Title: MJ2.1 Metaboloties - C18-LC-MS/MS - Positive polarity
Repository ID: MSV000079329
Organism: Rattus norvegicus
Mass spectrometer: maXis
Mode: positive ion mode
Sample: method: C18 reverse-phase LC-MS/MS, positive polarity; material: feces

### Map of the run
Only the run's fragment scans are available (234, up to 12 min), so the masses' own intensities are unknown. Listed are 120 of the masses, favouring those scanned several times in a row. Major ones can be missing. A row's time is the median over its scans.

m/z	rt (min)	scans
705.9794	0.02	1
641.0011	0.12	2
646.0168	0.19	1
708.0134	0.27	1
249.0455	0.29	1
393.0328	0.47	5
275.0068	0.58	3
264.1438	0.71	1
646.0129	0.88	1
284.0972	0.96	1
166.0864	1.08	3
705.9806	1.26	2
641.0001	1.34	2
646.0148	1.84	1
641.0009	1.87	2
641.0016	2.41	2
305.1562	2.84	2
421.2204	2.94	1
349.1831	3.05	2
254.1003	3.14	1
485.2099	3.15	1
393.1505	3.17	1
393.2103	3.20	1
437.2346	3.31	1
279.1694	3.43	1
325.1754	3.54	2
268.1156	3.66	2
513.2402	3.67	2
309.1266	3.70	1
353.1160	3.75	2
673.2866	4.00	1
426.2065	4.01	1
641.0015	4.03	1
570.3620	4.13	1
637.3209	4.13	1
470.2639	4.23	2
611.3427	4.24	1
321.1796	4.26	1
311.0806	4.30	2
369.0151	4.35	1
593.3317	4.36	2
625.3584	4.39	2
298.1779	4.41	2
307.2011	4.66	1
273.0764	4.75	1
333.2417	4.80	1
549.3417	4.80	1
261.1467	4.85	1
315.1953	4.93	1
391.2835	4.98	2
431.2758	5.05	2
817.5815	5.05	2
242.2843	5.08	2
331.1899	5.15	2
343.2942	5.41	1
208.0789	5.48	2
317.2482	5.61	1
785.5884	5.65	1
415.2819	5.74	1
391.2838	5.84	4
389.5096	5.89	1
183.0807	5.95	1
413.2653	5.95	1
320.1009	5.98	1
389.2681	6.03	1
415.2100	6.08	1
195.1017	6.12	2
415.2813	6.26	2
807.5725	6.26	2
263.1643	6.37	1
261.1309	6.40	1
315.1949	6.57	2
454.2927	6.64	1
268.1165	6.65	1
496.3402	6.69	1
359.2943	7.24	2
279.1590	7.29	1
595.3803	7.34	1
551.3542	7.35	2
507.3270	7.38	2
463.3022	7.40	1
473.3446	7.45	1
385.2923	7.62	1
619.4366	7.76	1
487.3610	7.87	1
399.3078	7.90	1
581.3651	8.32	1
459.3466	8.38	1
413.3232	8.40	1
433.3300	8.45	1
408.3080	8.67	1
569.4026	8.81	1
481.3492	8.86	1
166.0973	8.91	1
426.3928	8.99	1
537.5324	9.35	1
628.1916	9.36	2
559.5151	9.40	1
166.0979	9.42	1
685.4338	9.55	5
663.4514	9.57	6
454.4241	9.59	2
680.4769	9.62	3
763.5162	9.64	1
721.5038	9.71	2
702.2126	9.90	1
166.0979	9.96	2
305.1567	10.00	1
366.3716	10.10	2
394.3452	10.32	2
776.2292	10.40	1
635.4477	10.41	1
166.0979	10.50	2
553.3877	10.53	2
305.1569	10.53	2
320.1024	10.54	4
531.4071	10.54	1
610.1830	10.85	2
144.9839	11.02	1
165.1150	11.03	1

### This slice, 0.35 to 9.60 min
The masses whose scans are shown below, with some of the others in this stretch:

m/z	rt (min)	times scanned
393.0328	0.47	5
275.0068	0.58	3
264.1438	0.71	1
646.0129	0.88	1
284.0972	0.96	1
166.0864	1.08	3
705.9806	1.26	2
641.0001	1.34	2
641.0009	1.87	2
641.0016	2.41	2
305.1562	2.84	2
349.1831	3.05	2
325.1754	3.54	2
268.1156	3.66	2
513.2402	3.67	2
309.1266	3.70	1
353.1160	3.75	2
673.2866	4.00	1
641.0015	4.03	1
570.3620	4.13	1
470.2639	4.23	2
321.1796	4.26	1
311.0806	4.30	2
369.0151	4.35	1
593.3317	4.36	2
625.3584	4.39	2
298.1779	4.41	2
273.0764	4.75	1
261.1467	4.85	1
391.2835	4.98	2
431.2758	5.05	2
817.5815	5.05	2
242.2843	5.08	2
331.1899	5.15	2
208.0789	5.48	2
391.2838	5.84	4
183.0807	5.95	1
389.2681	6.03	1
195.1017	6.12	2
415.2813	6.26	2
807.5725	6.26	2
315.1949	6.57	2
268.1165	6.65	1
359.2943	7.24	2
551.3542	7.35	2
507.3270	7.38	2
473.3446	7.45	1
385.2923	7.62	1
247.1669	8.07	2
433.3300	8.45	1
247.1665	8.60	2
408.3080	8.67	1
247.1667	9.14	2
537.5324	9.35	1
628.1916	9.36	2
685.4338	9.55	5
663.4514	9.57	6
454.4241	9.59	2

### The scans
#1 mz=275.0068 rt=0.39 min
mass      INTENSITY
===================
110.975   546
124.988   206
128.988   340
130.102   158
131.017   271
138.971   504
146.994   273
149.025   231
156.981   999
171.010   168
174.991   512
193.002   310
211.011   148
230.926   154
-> Reads as metal adduct ion. A better scan would help confirm this. (p = 0.83)

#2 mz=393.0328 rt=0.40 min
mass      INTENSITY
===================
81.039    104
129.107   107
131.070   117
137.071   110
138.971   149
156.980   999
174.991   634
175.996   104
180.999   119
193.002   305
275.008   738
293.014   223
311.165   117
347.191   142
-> By mass alone: 137.071 C7H9N2O+, 131.070 C6H11O3+. Formula: undetermined. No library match.

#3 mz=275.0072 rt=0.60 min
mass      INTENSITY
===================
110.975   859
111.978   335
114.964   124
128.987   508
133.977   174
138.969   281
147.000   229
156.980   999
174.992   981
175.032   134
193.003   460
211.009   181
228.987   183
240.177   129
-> Reads as metal adduct ion. (p = 0.61)

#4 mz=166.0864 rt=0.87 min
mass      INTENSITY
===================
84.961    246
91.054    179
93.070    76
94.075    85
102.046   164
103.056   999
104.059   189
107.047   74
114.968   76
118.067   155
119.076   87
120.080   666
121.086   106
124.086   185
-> The ion is C9H12NO2+. A better scan would help confirm this.

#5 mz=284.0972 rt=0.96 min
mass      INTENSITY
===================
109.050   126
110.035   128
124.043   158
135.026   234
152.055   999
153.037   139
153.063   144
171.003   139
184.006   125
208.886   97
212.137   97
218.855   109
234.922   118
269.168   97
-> Losses from the precursor: C5H8O4 to 152.055. By mass alone: 110.035 C4H4N3O+. Formula: undetermined. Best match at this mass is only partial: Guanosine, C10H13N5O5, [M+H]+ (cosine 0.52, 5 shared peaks).

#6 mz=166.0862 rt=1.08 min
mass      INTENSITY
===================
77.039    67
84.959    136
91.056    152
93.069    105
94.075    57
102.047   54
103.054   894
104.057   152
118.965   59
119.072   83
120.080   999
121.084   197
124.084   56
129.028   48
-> C9H12NO2+; most likely C9H11NO2 as [M+H]+. No structure assigned. A better scan would help confirm this. (p = 0.86).
Assigned peaks:
  m/z 77.039 C6H5+ loss of C3H7NO2
  m/z 93.069 C7H9+ loss of C2H3NO2
  m/z 103.054 C8H7+ loss of CH5NO2
  m/z 120.080 C8H10N+ loss of CH2O2

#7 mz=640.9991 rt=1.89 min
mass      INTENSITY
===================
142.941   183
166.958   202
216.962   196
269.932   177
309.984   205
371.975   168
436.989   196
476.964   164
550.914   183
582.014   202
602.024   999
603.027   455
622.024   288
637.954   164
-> Reads as inorganic or metal-containing ion. (p = 0.65)

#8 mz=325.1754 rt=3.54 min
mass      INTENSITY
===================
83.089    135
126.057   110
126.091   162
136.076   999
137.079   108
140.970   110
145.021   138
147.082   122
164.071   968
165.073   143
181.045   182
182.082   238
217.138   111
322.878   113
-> C16H25N2O5+; most likely C16H24N2O5 as [M+H]+. No structure assigned. (p = 0.78).
Assigned peaks:
  m/z 126.091 C7H12NO+
  m/z 136.076 C8H10NO+
  m/z 164.071 C9H10NO2+
  m/z 182.082 C9H12NO3+

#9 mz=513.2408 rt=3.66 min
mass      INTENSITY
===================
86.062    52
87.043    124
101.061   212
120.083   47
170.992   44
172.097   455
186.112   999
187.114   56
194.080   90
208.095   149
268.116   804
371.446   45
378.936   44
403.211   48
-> Best ion formula, uncertain: C22H38N2NaO10+. (p = 0.78).
Assigned peaks:
  m/z 101.061 C5H9O2+
  m/z 172.097 C8H14NO3+
  m/z 186.112 C9H16NO3+
  m/z 194.080 C10H12NO3+
  m/z 208.095 C9H15NNaO3+
  m/z 268.116 C11H19NNaO5+
  m/z 403.211 C21H32NaO6+

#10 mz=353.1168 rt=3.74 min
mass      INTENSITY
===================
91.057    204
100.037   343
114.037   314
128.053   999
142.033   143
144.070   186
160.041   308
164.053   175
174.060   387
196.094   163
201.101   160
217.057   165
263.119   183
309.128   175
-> The ion is C16H21N2O5S+. A better scan would help confirm this.

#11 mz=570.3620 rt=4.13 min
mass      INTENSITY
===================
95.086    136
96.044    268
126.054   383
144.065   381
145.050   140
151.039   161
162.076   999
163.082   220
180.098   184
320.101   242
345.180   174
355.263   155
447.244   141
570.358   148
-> By mass alone: 144.065 C6H10NO3+, 95.086 C7H11+. Formula: undetermined. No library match.

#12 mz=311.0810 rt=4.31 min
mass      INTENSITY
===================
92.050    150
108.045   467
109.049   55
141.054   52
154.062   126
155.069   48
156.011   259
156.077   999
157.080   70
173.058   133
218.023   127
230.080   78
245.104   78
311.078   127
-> [M+H]+ of C12H14N4O4S, probably Sulfadimethoxine, COc1cc(NS(=O)(=O)c2ccc(N)cc2)nc(OC)n1. (p = 0.78). Likely class: Benzene and substituted derivatives.
Assigned peaks:
  m/z 92.050 C6H6N+ from *c1ccc(N)cc1
  m/z 108.045 C6H6NO+
  m/z 154.062 C6H8N3O2+ from *Nc1cc(OC)nc(OC)n1
  m/z 156.011 C6H6NO2S+ from *S(=O)(=O)c1ccc(N)cc1
  m/z 156.077 C6H10N3O2+ from *Nc1cc(OC)nc(OC)n1
  m/z 173.058 C9H7N3O+•
  m/z 218.023 C6H8N3O4S+ from *S(=O)(=O)Nc1cc(OC)nc(OC)n1
  m/z 245.104 C12H13N4O2+ loss of H2O2S
  m/z 311.078 C12H15N4O4S+ (precursor)
Possible structures for C12H14N4O4S [M+H]+ (probability):
  Sulfadimethoxine, COc1cc(NS(=O)(=O)c2ccc(N)cc2)nc(OC)n1 0.78
  sulphamoprine, COc1cc(OC)nc(NS(=O)(=O)c2ccc(N)cc2)n1 0.09
  Sulfadoxine, COc1ncnc(NS(=O)(=O)c2ccc(N)cc2)c1OC 0.05
  none of these 0.08

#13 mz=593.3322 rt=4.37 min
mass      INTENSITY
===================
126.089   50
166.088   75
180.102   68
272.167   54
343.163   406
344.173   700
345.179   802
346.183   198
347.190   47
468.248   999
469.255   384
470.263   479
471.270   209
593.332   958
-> [M+H]+ of C33H44N4O6; best candidate, uncertain: Urobilinogen, CCC1=C(C)C(Cc2[nH]c(Cc3[nH]c(CC4NC(=O)C(C)=C4CC)c(C)c3CCC(=O)O)c(CCC(=O)O)c2C)NC1=O. (p = 0.54). Likely class: Tetrapyrroles and derivatives. A better scan would help confirm this.
Assigned peaks:
  m/z 180.102 C10H14NO2+
  m/z 344.173 C19H24N2O4+•
  m/z 468.248 C26H34N3O5+
  m/z 470.263 C26H36N3O5+
  m/z 593.332 C33H45N4O6+ (precursor)
Possible structures for C33H44N4O6 [M+H]+ (probability):
  Urobilinogen, CCC1=C(C)C(Cc2[nH]c(Cc3[nH]c(CC4NC(=O)C(C)=C4CC)c(C)c3CCC(=O)O)c(CCC(=O)O)c2C)NC1=O 0.54
  CCC=C(C)C(Cc1[nH]c(C=C2N=C(CC3NC(=O)C(C)=C3CC)C(C)=C2CCC(=O)O)c(CCC(=O)O)c1C)NC=O 0.04
  CCC1=C(C)C(Cc2[nH]c(Cc3[nH]c(CC4NC(=O)C(CC)=C4C)c(C)c3CCC(=O)O)c(CCC(=O)O)c2C)NC1=O 0.04
  none of these 0.38

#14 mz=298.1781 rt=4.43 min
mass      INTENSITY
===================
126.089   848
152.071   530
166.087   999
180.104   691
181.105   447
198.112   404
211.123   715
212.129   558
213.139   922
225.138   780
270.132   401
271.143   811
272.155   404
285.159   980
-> By mass alone: 152.071 C8H10NO2+. Formula: undetermined. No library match.

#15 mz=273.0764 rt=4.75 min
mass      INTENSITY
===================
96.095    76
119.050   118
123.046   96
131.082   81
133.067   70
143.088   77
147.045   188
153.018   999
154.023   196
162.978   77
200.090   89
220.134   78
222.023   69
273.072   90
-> Tentatively naringenin, O=C1CC(c2ccc(O)cc2)Oc2cc(O)cc(O)c21 or a related isomer (C15H12O5, [M+H]+). (p = 0.58).
Assigned peaks:
  m/z 153.018 C7H5O4+
Possible structures for C15H12O5 [M+H]+ (probability):
  naringenin, O=C1CC(c2ccc(O)cc2)Oc2cc(O)cc(O)c21 0.21
  none of these 0.79

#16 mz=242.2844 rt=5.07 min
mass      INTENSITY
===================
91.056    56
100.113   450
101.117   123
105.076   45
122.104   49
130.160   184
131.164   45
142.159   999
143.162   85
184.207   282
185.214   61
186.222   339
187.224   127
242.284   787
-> [M]+ of C16H36N; best candidate, uncertain: Tetrabutylammonium, CCCC[N+](CCCC)(CCCC)CCCC. (p = 0.54). Likely class: Organonitrogen compounds. A better scan would help confirm this.
Assigned peaks:
  m/z 100.113 C6H14N+
  m/z 130.160 C8H20N+
  m/z 142.159 C9H20N+
  m/z 186.222 C12H28N+ loss of C4H8
  m/z 242.284 C16H36N+ (precursor)
Possible structures (probability):
  Tetrabutylammonium, CCCC[N+](CCCC)(CCCC)CCCC as [M]+ 0.54
  dibutyl-ethyl-hexylazanium, CCCCCC[N+](CC)(CCCC)CCCC as [M]+ 0.09
  Hexadecylamine, CCCCCCCCCCCCCCCCN as [M+H]+ 0.06
  tributyl(2-methylpropyl)azanium, CCCC[N+](CCCC)(CCCC)CC(C)C as [M]+ 0.06
  dibutyl-bis(2-methylpropyl)azanium, CCCC[N+](CCCC)(CC(C)C)CC(C)C as [M]+ 0.04
  none of these 0.21

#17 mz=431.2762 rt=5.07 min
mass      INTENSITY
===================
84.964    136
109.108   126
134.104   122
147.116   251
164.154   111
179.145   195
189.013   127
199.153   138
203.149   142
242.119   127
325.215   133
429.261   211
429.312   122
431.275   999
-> Best ion formula, uncertain: C24H40NaO5+. A better scan would help confirm this. Some main peaks are unassigned, so the spectrum may be mixed.

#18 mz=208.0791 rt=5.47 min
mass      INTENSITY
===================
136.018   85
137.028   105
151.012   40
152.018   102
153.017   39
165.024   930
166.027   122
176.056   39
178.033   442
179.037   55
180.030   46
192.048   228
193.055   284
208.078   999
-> C11H14NOS+; most likely C11H13NOS as [M+H]+. No structure assigned. A better scan would help confirm this. (p = 0.75).
Assigned peaks:
  m/z 165.024 C8H7NOS+•
  m/z 178.033 C9H8NOS+ loss of C2H6
  m/z 192.048 C10H10NOS+ loss of CH4
  m/z 193.055 C10H11NOS+•
  m/z 208.078 C11H14NOS+ (precursor)

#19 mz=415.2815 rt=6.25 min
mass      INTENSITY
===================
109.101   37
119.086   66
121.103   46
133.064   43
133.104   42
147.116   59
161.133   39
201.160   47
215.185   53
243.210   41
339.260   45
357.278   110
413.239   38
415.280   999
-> Tentatively Deoxycholic acid, CC(CCC(=O)O)C1CCC2C3CCC4CC(O)CCC4(C)C3CC(O)C12C or a related isomer (C24H40O4, [M+Na]+).

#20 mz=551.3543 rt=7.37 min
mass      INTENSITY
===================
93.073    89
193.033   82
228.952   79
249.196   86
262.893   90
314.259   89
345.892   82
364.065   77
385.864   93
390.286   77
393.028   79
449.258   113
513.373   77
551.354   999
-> Best ion formula, uncertain: C29H52NaO8+. Another ion of the same compound would help confirm this.

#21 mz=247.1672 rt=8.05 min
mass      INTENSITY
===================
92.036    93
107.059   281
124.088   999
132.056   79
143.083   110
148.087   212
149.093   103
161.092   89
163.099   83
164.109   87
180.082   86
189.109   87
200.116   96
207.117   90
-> Best ion formula, uncertain: C12H19N6+. A better scan would help confirm this. (p = 0.79).
Assigned peaks:
  m/z 124.088 C6H10N3+
  m/z 132.056 C7H6N3+
  m/z 148.087 C8H10N3+ loss of C4H9N3

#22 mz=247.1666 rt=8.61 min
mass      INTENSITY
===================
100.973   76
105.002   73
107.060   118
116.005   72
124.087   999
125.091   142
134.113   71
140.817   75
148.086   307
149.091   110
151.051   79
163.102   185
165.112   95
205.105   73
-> The ion is C12H19N6+. A better scan would help confirm this. (p = 0.94).
Assigned peaks:
  m/z 107.060 C6H7N2+
  m/z 124.087 C6H10N3+

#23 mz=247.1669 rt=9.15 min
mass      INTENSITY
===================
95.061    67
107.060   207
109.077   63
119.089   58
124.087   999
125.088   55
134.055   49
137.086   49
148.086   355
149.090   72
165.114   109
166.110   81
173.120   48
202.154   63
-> Best ion formula, uncertain: C12H19N6+. A better scan would help confirm this. (p = 0.90).
Assigned peaks:
  m/z 95.061 C5H7N2+
  m/z 107.060 C6H7N2+
  m/z 109.077 C6H9N2+
  m/z 124.087 C6H10N3+
  m/z 148.086 C8H10N3+ loss of C4H9N3
  m/z 165.114 C8H13N4+ loss of C4H6N2

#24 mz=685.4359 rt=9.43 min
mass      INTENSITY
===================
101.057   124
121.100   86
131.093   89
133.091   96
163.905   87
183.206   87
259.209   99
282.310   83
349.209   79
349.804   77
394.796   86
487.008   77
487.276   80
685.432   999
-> The ion is C42H63NaO4P+. Another ion of the same compound would help confirm this.

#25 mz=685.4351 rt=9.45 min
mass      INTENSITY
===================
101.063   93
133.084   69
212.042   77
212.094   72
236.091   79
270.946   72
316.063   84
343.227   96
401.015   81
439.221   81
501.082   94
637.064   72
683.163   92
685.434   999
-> The ion is C42H63NaO4P+. Another ion of the same compound would help confirm this.

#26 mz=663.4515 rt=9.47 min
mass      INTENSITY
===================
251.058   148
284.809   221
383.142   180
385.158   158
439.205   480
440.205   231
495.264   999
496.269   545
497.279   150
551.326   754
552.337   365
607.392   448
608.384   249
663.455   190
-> Tentatively Tris(2,4-di-tert-butylphenyl)phosphate, CC(C)(C)c1ccc(OP(=O)(Oc2ccc(C(C)(C)C)cc2C(C)(C)C)Oc2ccc(C(C)(C)C)cc2C(C)(C)C)c(C(C)(C)C)c1 or a related isomer (C42H63O4P, [M+H]+).

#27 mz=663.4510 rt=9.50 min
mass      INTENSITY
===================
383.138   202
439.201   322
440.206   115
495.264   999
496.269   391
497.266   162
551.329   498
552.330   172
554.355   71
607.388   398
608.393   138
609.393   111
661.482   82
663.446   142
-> [M+H]+ of C42H63O4P, probably Tris(2,4-di-tert-butylphenyl)phosphate, CC(C)(C)c1ccc(OP(=O)(Oc2ccc(C(C)(C)C)cc2C(C)(C)C)Oc2ccc(C(C)(C)C)cc2C(C)(C)C)c(C(C)(C)C)c1. (p = 0.80). Likely class: Organic phosphoric acids and derivatives.
Assigned peaks:
  m/z 495.264 C30H40O4P+
  m/z 551.329 C34H48O4P+
  m/z 607.388 C38H56O4P+ loss of C4H8
Possible structures for C42H63O4P [M+H]+ (probability):
  Tris(2,4-di-tert-butylphenyl)phosphate, CC(C)(C)c1ccc(OP(=O)(Oc2ccc(C(C)(C)C)cc2C(C)(C)C)Oc2ccc(C(C)(C)C)cc2C(C)(C)C)c(C(C)(C)C)c1 0.80
  none of these 0.20

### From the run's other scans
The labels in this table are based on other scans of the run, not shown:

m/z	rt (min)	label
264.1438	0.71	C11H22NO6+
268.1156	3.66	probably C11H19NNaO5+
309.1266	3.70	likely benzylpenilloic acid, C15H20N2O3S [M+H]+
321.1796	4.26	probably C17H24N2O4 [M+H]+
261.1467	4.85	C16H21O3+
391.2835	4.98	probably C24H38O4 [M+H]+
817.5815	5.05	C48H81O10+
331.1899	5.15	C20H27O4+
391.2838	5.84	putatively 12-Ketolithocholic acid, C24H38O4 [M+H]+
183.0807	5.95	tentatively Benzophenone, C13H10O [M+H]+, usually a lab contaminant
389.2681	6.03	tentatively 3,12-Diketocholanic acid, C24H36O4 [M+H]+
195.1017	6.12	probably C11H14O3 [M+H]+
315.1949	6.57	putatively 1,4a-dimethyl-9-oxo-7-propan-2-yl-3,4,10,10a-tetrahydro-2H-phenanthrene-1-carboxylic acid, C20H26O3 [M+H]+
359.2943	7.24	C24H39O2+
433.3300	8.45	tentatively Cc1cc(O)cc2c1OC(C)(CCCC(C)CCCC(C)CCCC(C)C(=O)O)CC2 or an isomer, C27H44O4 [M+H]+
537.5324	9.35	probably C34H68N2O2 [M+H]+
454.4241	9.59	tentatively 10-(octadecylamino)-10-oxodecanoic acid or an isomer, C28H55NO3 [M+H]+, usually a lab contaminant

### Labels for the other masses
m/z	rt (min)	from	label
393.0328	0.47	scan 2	unknown
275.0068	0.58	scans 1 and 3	probably a metal adduct ion
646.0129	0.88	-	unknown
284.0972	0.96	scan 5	unknown
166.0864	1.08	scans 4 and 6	probably C9H11NO2 [M+H]+
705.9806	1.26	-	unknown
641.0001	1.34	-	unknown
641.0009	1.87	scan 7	probably an inorganic or metal-containing ion
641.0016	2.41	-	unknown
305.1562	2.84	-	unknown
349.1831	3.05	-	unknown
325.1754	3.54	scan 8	probably C16H24N2O5 [M+H]+
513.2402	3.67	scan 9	tentatively C22H38N2NaO10+
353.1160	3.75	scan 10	probably C16H21N2O5S+
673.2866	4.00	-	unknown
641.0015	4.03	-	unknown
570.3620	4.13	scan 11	unknown
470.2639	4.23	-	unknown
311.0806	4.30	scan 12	likely Sulfadimethoxine, C12H14N4O4S [M+H]+, often an added standard
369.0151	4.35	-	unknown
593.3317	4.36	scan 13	tentatively Urobilinogen, C33H44N4O6 [M+H]+
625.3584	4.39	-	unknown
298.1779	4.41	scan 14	unknown
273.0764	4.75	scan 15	tentatively naringenin or an isomer, C15H12O5 [M+H]+
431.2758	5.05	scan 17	tentatively C24H40NaO5+ (the spectrum may be mixed)
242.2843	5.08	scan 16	tentatively Tetrabutylammonium, C16H36N [M]+, usually a lab contaminant
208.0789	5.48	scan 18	probably C11H13NOS [M+H]+
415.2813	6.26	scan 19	tentatively Deoxycholic acid or an isomer, C24H40O4 [M+Na]+
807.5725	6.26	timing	probably [2M+Na]+ of the molecule that gives 415.2813 (tentatively Deoxycholic acid or an isomer)
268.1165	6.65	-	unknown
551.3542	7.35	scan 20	tentatively C29H52NaO8+
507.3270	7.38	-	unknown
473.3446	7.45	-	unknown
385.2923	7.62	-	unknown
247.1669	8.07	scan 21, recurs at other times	tentatively C12H19N6+ (perhaps background, or a peak's tail)
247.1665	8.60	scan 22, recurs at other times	probably C12H19N6+ (perhaps background, or a peak's tail)
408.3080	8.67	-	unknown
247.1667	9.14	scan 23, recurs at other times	tentatively C12H19N6+ (perhaps background, or a peak's tail)
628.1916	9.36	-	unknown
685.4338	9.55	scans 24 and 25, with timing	probably [M+Na]+ of the molecule that gives 663.4514 (likely Tris(2,4-di-tert-butylphenyl)phosphate), usually a lab contaminant
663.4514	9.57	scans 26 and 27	likely Tris(2,4-di-tert-butylphenyl)phosphate, C42H63O4P [M+H]+, usually a lab contaminant

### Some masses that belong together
- At 6.26 min, 2 masses probably come from one molecule, tentatively Deoxycholic acid or an isomer (C24H40O4): 415.2813 [M+Na]+ and 807.5725 [2M+Na]+.
- At 9.57 min, 2 masses probably come from one molecule, likely Tris(2,4-di-tert-butylphenyl)phosphate (C42H63O4P), usually a lab contaminant: 663.4514 [M+H]+ and 685.4338 [M+Na]+.